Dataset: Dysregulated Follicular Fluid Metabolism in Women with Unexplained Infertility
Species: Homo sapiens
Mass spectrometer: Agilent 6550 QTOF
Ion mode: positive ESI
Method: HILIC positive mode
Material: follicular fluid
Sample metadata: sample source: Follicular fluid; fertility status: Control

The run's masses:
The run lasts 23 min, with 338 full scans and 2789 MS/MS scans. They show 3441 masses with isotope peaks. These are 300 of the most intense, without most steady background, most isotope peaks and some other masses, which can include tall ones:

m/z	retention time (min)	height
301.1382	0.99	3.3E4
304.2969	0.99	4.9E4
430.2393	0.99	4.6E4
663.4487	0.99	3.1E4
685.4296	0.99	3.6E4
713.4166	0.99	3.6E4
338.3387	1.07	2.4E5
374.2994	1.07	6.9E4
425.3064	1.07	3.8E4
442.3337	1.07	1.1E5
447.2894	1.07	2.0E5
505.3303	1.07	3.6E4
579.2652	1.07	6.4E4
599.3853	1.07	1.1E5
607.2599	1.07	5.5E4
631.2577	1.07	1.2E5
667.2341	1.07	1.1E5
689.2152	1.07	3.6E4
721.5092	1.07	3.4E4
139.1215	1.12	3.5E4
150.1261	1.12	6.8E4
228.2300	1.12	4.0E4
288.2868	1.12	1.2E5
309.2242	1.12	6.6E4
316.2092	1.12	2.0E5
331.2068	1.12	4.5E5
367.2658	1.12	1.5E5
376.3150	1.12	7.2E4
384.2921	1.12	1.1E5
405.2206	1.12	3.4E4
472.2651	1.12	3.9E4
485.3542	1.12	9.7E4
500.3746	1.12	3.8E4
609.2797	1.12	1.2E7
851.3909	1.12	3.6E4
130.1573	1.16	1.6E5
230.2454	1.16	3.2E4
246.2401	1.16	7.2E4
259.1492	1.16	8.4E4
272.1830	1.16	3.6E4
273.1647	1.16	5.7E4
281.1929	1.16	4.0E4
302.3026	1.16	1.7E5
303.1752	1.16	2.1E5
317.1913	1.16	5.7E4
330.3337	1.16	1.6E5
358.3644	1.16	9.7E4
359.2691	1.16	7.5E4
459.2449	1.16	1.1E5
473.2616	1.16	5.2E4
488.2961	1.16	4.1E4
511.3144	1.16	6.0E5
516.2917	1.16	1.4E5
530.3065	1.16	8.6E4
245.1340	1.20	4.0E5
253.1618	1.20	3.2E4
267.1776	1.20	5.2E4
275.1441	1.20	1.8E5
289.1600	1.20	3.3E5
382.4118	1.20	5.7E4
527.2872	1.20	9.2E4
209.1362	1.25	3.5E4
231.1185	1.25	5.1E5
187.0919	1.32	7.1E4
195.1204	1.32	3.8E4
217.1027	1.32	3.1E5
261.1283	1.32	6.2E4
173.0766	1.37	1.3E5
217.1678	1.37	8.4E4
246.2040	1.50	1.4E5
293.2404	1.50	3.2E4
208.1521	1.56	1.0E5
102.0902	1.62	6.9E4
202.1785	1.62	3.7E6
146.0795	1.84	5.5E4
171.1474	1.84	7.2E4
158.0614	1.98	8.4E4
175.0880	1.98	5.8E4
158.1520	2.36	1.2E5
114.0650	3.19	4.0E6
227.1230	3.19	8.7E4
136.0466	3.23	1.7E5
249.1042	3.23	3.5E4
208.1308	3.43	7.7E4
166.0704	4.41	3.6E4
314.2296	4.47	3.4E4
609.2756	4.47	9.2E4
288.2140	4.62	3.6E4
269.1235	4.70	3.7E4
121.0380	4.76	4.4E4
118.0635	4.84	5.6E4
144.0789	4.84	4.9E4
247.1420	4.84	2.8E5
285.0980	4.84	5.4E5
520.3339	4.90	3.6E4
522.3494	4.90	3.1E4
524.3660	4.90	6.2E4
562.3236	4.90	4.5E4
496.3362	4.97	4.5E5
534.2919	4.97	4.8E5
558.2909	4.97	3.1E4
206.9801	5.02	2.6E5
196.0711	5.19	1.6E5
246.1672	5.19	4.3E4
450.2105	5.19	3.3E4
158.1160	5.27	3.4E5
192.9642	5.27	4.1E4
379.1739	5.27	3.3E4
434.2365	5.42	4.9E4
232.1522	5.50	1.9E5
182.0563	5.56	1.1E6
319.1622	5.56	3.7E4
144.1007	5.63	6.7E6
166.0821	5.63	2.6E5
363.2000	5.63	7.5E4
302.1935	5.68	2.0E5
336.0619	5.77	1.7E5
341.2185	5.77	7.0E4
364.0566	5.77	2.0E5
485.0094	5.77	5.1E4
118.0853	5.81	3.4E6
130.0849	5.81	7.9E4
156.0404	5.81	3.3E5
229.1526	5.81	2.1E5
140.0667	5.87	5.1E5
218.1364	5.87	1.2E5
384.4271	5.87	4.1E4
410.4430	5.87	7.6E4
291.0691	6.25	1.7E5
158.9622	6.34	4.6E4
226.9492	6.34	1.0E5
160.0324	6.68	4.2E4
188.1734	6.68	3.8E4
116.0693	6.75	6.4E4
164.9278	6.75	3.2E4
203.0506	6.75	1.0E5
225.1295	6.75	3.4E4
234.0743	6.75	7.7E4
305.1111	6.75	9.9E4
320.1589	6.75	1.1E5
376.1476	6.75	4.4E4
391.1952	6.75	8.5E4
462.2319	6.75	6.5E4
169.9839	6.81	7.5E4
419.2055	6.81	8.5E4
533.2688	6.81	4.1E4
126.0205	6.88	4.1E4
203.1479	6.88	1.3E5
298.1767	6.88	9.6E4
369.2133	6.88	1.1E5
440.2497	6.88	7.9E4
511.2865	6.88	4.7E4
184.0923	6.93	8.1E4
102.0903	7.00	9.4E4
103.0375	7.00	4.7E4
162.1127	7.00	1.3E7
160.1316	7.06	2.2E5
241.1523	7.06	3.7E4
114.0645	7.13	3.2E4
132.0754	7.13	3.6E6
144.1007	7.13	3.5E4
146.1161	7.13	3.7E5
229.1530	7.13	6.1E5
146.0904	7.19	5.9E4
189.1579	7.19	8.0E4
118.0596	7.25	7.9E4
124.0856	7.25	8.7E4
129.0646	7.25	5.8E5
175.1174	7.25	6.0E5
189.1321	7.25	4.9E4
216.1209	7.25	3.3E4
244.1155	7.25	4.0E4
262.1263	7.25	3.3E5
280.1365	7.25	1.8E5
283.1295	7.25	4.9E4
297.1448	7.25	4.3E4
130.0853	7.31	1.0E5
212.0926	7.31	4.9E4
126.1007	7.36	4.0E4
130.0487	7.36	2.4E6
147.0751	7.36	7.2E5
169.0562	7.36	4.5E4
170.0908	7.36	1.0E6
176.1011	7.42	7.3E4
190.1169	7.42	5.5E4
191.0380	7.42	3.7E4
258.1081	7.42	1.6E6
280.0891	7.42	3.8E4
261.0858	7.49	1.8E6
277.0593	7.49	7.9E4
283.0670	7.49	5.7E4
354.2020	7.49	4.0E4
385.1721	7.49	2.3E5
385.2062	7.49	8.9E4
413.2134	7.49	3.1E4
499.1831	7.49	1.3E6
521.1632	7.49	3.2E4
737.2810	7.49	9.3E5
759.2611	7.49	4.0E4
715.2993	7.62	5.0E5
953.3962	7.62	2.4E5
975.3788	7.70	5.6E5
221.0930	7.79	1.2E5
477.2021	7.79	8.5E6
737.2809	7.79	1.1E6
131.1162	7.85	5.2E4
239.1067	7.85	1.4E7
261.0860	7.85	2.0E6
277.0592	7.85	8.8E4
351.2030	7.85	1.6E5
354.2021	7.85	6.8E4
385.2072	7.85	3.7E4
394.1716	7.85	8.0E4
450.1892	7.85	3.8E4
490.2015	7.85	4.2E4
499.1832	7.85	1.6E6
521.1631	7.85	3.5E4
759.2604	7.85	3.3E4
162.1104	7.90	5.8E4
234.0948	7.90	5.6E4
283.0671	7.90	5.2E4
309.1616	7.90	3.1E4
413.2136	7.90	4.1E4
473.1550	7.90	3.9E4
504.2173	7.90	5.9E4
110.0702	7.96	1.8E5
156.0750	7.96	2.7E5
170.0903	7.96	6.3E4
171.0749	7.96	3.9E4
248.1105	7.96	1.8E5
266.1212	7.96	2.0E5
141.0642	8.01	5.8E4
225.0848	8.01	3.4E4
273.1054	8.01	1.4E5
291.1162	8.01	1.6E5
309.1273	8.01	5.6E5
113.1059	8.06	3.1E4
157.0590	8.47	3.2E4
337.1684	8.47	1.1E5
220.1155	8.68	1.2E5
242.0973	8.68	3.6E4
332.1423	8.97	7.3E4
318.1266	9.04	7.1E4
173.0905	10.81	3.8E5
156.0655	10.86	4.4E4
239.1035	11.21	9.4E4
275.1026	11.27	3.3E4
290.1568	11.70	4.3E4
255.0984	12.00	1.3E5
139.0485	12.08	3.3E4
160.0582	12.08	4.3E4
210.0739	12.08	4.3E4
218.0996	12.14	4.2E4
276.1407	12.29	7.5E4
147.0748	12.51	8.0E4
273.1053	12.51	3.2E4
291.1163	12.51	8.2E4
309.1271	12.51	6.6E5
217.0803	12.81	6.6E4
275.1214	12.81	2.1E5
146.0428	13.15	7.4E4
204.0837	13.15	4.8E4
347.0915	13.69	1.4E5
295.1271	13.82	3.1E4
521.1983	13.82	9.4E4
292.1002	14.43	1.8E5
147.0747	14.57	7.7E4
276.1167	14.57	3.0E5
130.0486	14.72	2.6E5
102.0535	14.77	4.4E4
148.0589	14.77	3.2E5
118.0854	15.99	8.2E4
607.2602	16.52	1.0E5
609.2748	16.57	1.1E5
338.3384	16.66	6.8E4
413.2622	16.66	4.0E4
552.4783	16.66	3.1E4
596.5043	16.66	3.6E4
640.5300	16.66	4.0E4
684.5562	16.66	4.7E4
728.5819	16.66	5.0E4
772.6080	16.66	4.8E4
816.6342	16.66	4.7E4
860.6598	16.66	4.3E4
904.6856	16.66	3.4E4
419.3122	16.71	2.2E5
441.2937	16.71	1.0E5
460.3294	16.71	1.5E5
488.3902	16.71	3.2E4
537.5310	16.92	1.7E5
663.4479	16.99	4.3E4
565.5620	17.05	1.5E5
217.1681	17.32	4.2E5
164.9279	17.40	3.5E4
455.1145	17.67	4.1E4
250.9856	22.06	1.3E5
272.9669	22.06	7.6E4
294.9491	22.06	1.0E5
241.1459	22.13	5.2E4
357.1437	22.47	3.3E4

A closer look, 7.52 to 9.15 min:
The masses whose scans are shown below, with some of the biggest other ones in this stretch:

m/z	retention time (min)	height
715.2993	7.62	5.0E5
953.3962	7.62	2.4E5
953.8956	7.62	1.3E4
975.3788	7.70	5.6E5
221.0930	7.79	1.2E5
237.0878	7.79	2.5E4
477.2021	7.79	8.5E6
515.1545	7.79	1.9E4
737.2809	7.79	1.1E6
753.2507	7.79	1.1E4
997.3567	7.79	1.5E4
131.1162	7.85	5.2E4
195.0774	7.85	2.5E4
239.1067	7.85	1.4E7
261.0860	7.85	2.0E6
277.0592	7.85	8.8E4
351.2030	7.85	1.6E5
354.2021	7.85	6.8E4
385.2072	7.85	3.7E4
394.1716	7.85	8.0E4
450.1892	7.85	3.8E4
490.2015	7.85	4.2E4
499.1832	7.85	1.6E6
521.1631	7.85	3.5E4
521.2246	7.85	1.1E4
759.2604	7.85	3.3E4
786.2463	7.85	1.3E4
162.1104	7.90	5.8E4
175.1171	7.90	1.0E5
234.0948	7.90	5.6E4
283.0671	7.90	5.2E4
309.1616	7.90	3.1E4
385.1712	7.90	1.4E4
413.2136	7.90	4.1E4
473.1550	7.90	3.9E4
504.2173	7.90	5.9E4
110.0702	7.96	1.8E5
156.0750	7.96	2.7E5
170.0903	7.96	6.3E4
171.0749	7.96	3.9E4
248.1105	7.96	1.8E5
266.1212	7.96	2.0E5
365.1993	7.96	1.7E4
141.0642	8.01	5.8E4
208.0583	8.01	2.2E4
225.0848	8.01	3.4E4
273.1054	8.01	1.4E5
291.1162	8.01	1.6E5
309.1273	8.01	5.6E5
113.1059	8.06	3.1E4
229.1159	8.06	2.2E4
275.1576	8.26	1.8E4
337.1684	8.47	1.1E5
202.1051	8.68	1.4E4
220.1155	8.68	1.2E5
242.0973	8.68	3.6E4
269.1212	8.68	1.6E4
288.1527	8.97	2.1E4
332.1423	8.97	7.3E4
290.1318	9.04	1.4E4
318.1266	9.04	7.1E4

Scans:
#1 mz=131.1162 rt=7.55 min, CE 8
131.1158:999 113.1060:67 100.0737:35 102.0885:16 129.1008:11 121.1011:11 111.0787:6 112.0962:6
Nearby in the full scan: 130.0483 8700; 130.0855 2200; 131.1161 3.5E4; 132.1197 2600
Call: Ion formula probably C6H15N2O+. Possibly formed in the source.

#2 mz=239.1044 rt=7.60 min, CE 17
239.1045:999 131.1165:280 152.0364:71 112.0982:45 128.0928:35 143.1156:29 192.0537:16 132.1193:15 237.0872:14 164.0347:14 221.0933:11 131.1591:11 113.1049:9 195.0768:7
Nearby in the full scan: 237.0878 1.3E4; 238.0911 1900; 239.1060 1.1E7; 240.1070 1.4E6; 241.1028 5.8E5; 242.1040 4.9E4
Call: C8H18N2O4S, [M+H]+: 4-(2-Hydroxyethyl)-1-piperazineethanesulfonic acid or an isomer (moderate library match). O=S(=O)([O-])CCN1CC[NH+](CCO)CC1.
Peaks: 131.1165 = C6H15N2O+; 152.0364 = C4H10NO3S+ loss of C4H9NO; 221.0933 = C8H17N2O3S+ loss of H2O; 239.1045 = C8H19N2O4S+ (precursor)

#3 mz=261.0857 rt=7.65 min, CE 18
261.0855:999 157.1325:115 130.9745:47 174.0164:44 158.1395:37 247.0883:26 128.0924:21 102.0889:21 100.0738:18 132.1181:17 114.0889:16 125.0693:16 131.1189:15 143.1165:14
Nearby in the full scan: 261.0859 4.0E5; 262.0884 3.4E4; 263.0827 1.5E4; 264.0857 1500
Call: Composition C8H18N2NaO4S+; not identified further. This ion alone may not settle the call.

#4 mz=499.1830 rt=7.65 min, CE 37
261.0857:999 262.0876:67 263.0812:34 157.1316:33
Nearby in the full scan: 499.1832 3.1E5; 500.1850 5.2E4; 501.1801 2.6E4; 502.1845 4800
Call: Elutes with scan 3, and together they fit one molecule, C8H18N2O4S, as [M+Na]+ there and [2M+Na]+ here. That would make the ion C16H36N4NaO8S2+.

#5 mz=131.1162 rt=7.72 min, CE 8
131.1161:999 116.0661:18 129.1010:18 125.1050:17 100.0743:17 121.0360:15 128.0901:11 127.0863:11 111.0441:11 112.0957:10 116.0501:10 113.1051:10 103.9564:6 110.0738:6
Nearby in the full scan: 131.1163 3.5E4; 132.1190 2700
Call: Comes out with scan 2, whose fragments include this mass, so it may be a piece broken off in the ion source. Going by this scan only: Composition C6H15N2O+; not identified further. Possibly formed in the source.

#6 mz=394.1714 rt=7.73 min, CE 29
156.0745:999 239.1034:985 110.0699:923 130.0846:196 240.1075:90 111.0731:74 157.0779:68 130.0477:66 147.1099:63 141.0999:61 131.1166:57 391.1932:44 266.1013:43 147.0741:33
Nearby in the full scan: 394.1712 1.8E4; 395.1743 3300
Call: Small ions: 156.0745 C6H10N3O2+, 110.0699 C5H8N3+. Possible markers: 110.0699 (histidine immonium).

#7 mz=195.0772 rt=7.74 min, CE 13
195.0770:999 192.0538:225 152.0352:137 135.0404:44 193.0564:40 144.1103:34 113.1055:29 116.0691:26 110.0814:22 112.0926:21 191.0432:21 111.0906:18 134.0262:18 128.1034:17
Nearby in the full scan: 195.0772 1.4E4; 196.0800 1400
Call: Small ions: 116.0691 C5H10NO2+, 113.1055 C6H13N2+.

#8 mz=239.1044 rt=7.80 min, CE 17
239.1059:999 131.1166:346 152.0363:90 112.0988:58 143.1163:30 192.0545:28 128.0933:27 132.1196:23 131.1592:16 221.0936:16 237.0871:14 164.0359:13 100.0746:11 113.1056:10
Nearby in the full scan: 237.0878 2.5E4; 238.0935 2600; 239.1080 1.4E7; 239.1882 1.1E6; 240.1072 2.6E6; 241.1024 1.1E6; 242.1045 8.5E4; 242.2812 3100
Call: [M+H]+ of C8H18N2O4S. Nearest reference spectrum 4-(2-Hydroxyethyl)-1-piperazineethanesulfonic acid, O=S(=O)([O-])CCN1CC[NH+](CCO)CC1; the fit is partial, so an isomer is as likely.
Peaks: 100.0746 = C5H10NO+; 131.1166 = C6H15N2O+; 143.1163 = C7H15N2O+ loss of CH4O3S; 152.0363 = C4H10NO3S+ loss of C4H9NO; 164.0359 = C5H10NO3S+ loss of C3H9NO; 221.0936 = C8H17N2O3S+ loss of H2O; 239.1059 = C8H19N2O4S+ (precursor)

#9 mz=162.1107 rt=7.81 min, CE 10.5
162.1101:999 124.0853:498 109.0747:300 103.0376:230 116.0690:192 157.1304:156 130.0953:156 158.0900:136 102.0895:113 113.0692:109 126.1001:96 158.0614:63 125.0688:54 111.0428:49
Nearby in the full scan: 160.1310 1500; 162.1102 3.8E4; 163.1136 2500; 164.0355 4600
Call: Ion formula probably C7H16NO3+. The call may need more than this one scan.

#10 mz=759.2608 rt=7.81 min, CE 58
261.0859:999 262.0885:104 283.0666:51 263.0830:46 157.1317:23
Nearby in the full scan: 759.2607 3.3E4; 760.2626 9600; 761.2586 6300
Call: Unknown.

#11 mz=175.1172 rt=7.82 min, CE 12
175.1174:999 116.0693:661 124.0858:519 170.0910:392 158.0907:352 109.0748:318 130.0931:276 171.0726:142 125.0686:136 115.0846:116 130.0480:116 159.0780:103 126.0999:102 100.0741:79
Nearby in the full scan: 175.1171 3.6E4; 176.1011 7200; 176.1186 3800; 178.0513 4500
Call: Composition C6H15N4O2+; not identified further. A better scan would help confirm this.

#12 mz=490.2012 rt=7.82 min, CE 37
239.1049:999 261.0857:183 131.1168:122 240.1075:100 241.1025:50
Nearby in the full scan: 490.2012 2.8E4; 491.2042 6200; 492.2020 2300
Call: No annotation.

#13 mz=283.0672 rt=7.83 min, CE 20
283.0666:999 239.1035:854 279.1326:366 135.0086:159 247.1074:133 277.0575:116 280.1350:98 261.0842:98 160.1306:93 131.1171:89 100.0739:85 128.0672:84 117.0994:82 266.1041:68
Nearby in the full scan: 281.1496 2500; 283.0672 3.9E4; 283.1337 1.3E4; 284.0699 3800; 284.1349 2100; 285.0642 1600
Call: Appears at about the same time as scan 3, and the two masses fit one molecule, C8H18N2O4S, as [M+Na]+ there and [M+2Na-H]+ here. From this scan alone: Small ions: 131.1171 C6H15N2O+.

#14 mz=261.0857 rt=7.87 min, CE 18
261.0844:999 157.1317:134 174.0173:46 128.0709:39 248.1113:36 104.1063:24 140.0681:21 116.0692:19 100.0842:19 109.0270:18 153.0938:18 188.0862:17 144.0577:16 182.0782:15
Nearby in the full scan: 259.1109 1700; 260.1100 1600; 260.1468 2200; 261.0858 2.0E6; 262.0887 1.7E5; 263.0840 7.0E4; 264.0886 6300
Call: Tentatively 4-(2-Hydroxyethyl)-1-piperazineethanesulfonic acid, O=S(=O)(O)CCN1CCN(CCO)CC1 (C8H18N2O4S, [M+Na]+). Confidence 0.61.
Chance of each structure for C8H18N2O4S [M+Na]+: 4-(2-Hydroxyethyl)-1-piperazineethanesulfonic acid, O=S(=O)(O)CCN1CCN(CCO)CC1: 0.61; not listed: 0.39
Peaks: 104.1063 = C5H14NO+; 109.0270 = C6H5O2+; 116.0692 = C5H10NO2+; 157.1317 = C8H17N2O+; 174.0173 = C4H9NNaO3S+ loss of C4H9NO; 182.0782 = C7H13NNaO3+ loss of CH5NOS; 261.0844 = C8H18N2NaO4S+ (precursor)

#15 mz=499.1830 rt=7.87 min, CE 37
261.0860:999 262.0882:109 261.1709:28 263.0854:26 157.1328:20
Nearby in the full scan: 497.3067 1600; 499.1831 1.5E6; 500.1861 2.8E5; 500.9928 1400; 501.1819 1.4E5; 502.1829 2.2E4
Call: Elutes with scan 14, and the two masses fit one molecule, C8H18N2O4S, as [M+Na]+ there and [2M+Na]+ here. That would make the ion C16H36N4NaO8S2+.

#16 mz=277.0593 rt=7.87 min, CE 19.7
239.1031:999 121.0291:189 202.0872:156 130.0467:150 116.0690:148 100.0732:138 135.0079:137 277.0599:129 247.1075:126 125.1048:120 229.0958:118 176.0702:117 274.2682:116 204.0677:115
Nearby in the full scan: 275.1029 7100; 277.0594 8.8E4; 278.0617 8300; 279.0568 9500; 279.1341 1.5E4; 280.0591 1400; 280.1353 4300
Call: Comes out with scan 14, and together they fit one molecule, C8H18N2O4S, as [M+Na]+ there and [M+K]+ here. The ion is then C8H18KN2O4S+.

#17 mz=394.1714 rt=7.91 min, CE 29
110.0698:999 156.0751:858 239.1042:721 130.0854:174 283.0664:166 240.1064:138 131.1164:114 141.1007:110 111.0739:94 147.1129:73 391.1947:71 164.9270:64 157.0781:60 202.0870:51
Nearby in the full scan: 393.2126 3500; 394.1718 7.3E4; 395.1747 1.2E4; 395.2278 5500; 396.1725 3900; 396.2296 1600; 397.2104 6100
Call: Small ions: 156.0751 C6H10N3O2+, 130.0854 C6H12NO2+, 110.0698 C5H8N3+. Possible markers: 110.0698 (histidine immonium).

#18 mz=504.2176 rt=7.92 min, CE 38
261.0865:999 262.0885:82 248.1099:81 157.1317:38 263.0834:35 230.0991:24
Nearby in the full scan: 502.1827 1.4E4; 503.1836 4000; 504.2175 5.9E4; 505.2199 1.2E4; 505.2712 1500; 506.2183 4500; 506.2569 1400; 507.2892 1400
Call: Tentative formulas, best first: C18H38N3O11S+ 0.34.

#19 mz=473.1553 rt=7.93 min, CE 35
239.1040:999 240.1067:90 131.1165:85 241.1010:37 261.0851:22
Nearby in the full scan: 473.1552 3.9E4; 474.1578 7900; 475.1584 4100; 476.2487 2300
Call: Tentative formulas, best first: C16H29N2O14+ 0.21; C20H29N2O9S+ 0.18.

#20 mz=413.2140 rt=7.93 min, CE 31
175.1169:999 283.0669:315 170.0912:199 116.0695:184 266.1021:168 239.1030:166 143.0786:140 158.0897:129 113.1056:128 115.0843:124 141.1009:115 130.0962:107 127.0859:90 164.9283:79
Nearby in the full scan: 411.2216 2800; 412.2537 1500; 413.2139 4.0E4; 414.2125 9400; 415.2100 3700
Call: Small ions: 130.0962 C5H12N3O+, 127.0859 C6H11N2O+, 116.0695 C5H10NO2+, 113.1056 C6H13N2+.

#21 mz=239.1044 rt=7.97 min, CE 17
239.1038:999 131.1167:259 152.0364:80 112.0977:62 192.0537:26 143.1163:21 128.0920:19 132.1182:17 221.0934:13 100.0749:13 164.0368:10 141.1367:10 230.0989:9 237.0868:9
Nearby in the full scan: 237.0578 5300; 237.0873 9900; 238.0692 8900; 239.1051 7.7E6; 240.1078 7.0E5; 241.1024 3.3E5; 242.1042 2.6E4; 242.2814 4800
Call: Tentative: 4-(2-Hydroxyethyl)-1-piperazineethanesulfonic acid (C8H18N2O4S, [M+H]+), O=S(=O)([O-])CCN1CC[NH+](CCO)CC1, or a close isomer.
Peaks: 100.0749 = C5H10NO+; 131.1167 = C6H15N2O+; 143.1163 = C7H15N2O+ loss of CH4O3S; 152.0364 = C4H10NO3S+ loss of C4H9NO; 164.0368 = C5H10NO3S+ loss of C3H9NO; 221.0934 = C8H17N2O3S+ loss of H2O; 239.1038 = C8H19N2O4S+ (precursor)

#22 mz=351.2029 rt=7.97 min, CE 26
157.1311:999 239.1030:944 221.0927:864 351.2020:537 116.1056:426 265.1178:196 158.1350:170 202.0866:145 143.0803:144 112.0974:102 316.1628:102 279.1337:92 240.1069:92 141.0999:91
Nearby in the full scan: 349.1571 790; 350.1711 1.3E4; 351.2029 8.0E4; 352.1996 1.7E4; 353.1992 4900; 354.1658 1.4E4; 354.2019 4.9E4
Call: Small ions: 143.0803 C6H11N2O2+.

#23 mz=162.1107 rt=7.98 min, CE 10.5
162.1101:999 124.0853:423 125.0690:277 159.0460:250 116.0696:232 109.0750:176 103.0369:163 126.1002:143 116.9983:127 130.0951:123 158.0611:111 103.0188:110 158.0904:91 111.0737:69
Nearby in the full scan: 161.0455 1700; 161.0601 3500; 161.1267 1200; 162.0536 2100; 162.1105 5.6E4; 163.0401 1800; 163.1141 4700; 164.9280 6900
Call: Ion formula probably C7H16NO3+. The call may need more than this one scan. Some main peaks are unassigned, so the spectrum may be mixed.

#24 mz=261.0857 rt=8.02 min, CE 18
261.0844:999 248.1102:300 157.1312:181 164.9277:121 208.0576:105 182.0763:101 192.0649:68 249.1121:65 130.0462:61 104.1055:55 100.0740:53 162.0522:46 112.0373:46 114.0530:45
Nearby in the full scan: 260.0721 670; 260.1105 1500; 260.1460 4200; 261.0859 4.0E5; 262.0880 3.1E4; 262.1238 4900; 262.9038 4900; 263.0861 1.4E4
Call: Composition C8H18N2NaO4S+; not identified further. This ion alone may not settle the call.

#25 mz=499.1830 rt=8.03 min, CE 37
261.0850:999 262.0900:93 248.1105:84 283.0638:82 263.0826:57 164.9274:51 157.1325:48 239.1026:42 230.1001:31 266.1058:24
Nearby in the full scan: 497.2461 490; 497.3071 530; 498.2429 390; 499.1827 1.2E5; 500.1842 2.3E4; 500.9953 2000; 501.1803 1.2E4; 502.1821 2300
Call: Elutes with scan 14, and the two masses fit one molecule, C8H18N2O4S, as [M+Na]+ there and [2M+Na]+ here. That would make the ion C16H36N4NaO8S2+.
Peaks: 157.1325 = C8H17N2O+; 164.9274 = CH2NaO4S2+; 283.0638 = C10H19O5S2+

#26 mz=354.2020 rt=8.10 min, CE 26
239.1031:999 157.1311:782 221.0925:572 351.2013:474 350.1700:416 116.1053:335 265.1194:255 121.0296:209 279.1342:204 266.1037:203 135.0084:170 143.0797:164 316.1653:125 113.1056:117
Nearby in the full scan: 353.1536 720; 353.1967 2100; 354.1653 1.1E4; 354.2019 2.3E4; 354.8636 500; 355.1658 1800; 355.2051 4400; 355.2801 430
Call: Small ions: 143.0797 C6H11N2O2+, 113.1056 C6H13N2+.

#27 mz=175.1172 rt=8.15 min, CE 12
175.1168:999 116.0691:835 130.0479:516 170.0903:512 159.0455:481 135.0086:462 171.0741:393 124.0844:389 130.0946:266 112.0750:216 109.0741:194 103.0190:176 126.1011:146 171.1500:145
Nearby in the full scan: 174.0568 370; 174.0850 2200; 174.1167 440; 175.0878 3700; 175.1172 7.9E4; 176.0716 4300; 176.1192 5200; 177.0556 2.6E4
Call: Ion formula probably C6H15N4O2+. Some main peaks are unassigned, so the spectrum may be mixed.

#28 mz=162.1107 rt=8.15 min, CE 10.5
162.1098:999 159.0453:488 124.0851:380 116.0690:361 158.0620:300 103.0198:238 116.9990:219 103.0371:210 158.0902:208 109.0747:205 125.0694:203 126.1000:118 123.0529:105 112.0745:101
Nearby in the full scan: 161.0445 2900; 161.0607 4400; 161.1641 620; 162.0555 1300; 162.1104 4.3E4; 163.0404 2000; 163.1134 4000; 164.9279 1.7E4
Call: Ion formula probably C7H16NO3+. The call may need more than this one scan. Some main peaks are unassigned, so the spectrum may be mixed.

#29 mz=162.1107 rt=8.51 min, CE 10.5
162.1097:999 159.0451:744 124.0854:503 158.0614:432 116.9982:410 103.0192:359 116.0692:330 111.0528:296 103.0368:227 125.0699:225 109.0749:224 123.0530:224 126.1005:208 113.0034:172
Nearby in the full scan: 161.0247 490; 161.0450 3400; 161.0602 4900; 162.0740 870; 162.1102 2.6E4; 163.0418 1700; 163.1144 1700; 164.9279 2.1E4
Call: Neutral losses: C2H6O to 116.0692, C3H9N to 103.0368. Small ions: 116.0692 C5H10NO2+.

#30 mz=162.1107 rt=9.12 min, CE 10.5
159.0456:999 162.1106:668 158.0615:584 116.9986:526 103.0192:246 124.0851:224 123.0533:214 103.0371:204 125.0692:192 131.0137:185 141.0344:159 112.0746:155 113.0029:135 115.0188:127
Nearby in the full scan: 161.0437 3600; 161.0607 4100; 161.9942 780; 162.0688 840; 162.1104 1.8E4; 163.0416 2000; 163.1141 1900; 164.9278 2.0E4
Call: Neutral losses: C3H9N to 103.0371.

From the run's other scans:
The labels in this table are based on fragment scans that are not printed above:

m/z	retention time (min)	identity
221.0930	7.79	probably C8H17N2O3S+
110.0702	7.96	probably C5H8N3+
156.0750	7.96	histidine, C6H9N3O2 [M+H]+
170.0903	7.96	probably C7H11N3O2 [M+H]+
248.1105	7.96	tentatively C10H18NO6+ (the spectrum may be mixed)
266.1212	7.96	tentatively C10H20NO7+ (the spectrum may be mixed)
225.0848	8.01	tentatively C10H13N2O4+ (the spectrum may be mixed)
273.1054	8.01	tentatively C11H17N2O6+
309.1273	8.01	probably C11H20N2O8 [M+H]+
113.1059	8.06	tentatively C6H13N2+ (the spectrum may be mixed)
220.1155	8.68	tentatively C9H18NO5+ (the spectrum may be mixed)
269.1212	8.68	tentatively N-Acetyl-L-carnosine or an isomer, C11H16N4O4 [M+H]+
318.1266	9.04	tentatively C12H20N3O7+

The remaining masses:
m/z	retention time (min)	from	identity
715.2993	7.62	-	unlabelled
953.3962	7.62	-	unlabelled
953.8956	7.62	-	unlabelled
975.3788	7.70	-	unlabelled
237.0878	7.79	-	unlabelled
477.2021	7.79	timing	probably [2M+H]+ of the molecule that gives 261.0860 (C8H18N2O4S), usually a lab contaminant
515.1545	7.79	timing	probably [2M+K]+ of the molecule that gives 261.0860 (C8H18N2O4S), usually a lab contaminant
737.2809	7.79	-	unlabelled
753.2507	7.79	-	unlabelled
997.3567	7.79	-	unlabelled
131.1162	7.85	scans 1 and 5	tentatively C6H15N2O+
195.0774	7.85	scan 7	unlabelled
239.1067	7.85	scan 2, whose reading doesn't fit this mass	unlabelled
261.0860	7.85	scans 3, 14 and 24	tentatively 4-(2-Hydroxyethyl)-1-piperazineethanesulfonic acid, C8H18N2O4S [M+Na]+, usually a lab contaminant
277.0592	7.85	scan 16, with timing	probably [M+K]+ of the molecule that gives 261.0860 (C8H18N2O4S), usually a lab contaminant
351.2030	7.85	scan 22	unlabelled
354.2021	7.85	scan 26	unlabelled
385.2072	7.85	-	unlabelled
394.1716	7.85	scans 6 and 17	unlabelled
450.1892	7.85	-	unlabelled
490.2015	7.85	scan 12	unlabelled
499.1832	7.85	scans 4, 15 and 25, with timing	probably [2M+Na]+ of the molecule that gives 261.0860 (C8H18N2O4S), usually a lab contaminant
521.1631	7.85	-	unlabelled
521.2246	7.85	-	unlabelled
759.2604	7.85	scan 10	unlabelled
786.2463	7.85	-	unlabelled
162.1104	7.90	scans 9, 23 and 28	tentatively C7H16NO3+
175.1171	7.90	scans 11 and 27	probably C6H15N4O2+
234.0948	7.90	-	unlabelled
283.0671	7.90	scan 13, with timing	probably [M+2Na-H]+ of the molecule that gives 261.0860 (C8H18N2O4S), usually a lab contaminant
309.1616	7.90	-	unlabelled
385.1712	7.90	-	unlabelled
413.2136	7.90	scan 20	unlabelled
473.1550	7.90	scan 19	unlabelled
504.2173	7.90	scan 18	unlabelled
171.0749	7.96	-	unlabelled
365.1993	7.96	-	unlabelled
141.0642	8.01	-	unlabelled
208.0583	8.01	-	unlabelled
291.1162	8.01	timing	probably [M+H-H2O]+ of the molecule that gives 309.1273 (C11H20N2O8)
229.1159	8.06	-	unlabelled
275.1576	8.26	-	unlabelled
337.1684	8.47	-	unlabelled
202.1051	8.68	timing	probably [M+H-H2O]+ of the molecule that gives 220.1155 (tentatively C9H17NO5)
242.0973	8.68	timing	probably [M+Na]+ of the molecule that gives 220.1155 (tentatively C9H17NO5)
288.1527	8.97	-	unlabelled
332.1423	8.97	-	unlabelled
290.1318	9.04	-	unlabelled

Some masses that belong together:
- At 7.85 min, 6 masses probably come from one molecule, tentatively 4-(2-Hydroxyethyl)-1-piperazineethanesulfonic acid (C8H18N2O4S), usually a lab contaminant: 261.0860 [M+Na]+, 277.0592 [M+K]+, 283.0671 [M+2Na-H]+, 477.2021 [2M+H]+, 499.1832 [2M+Na]+ and 515.1545 [2M+K]+.
- At 8.01 min, 2 masses probably come from one molecule, C11H20N2O8: 309.1273 [M+H]+ and 291.1162 [M+H-H2O]+.
- At 8.68 min, 3 masses probably come from one molecule, C9H17NO5: 220.1155 [M+H]+, 242.0973 [M+Na]+ and 202.1051 [M+H-H2O]+.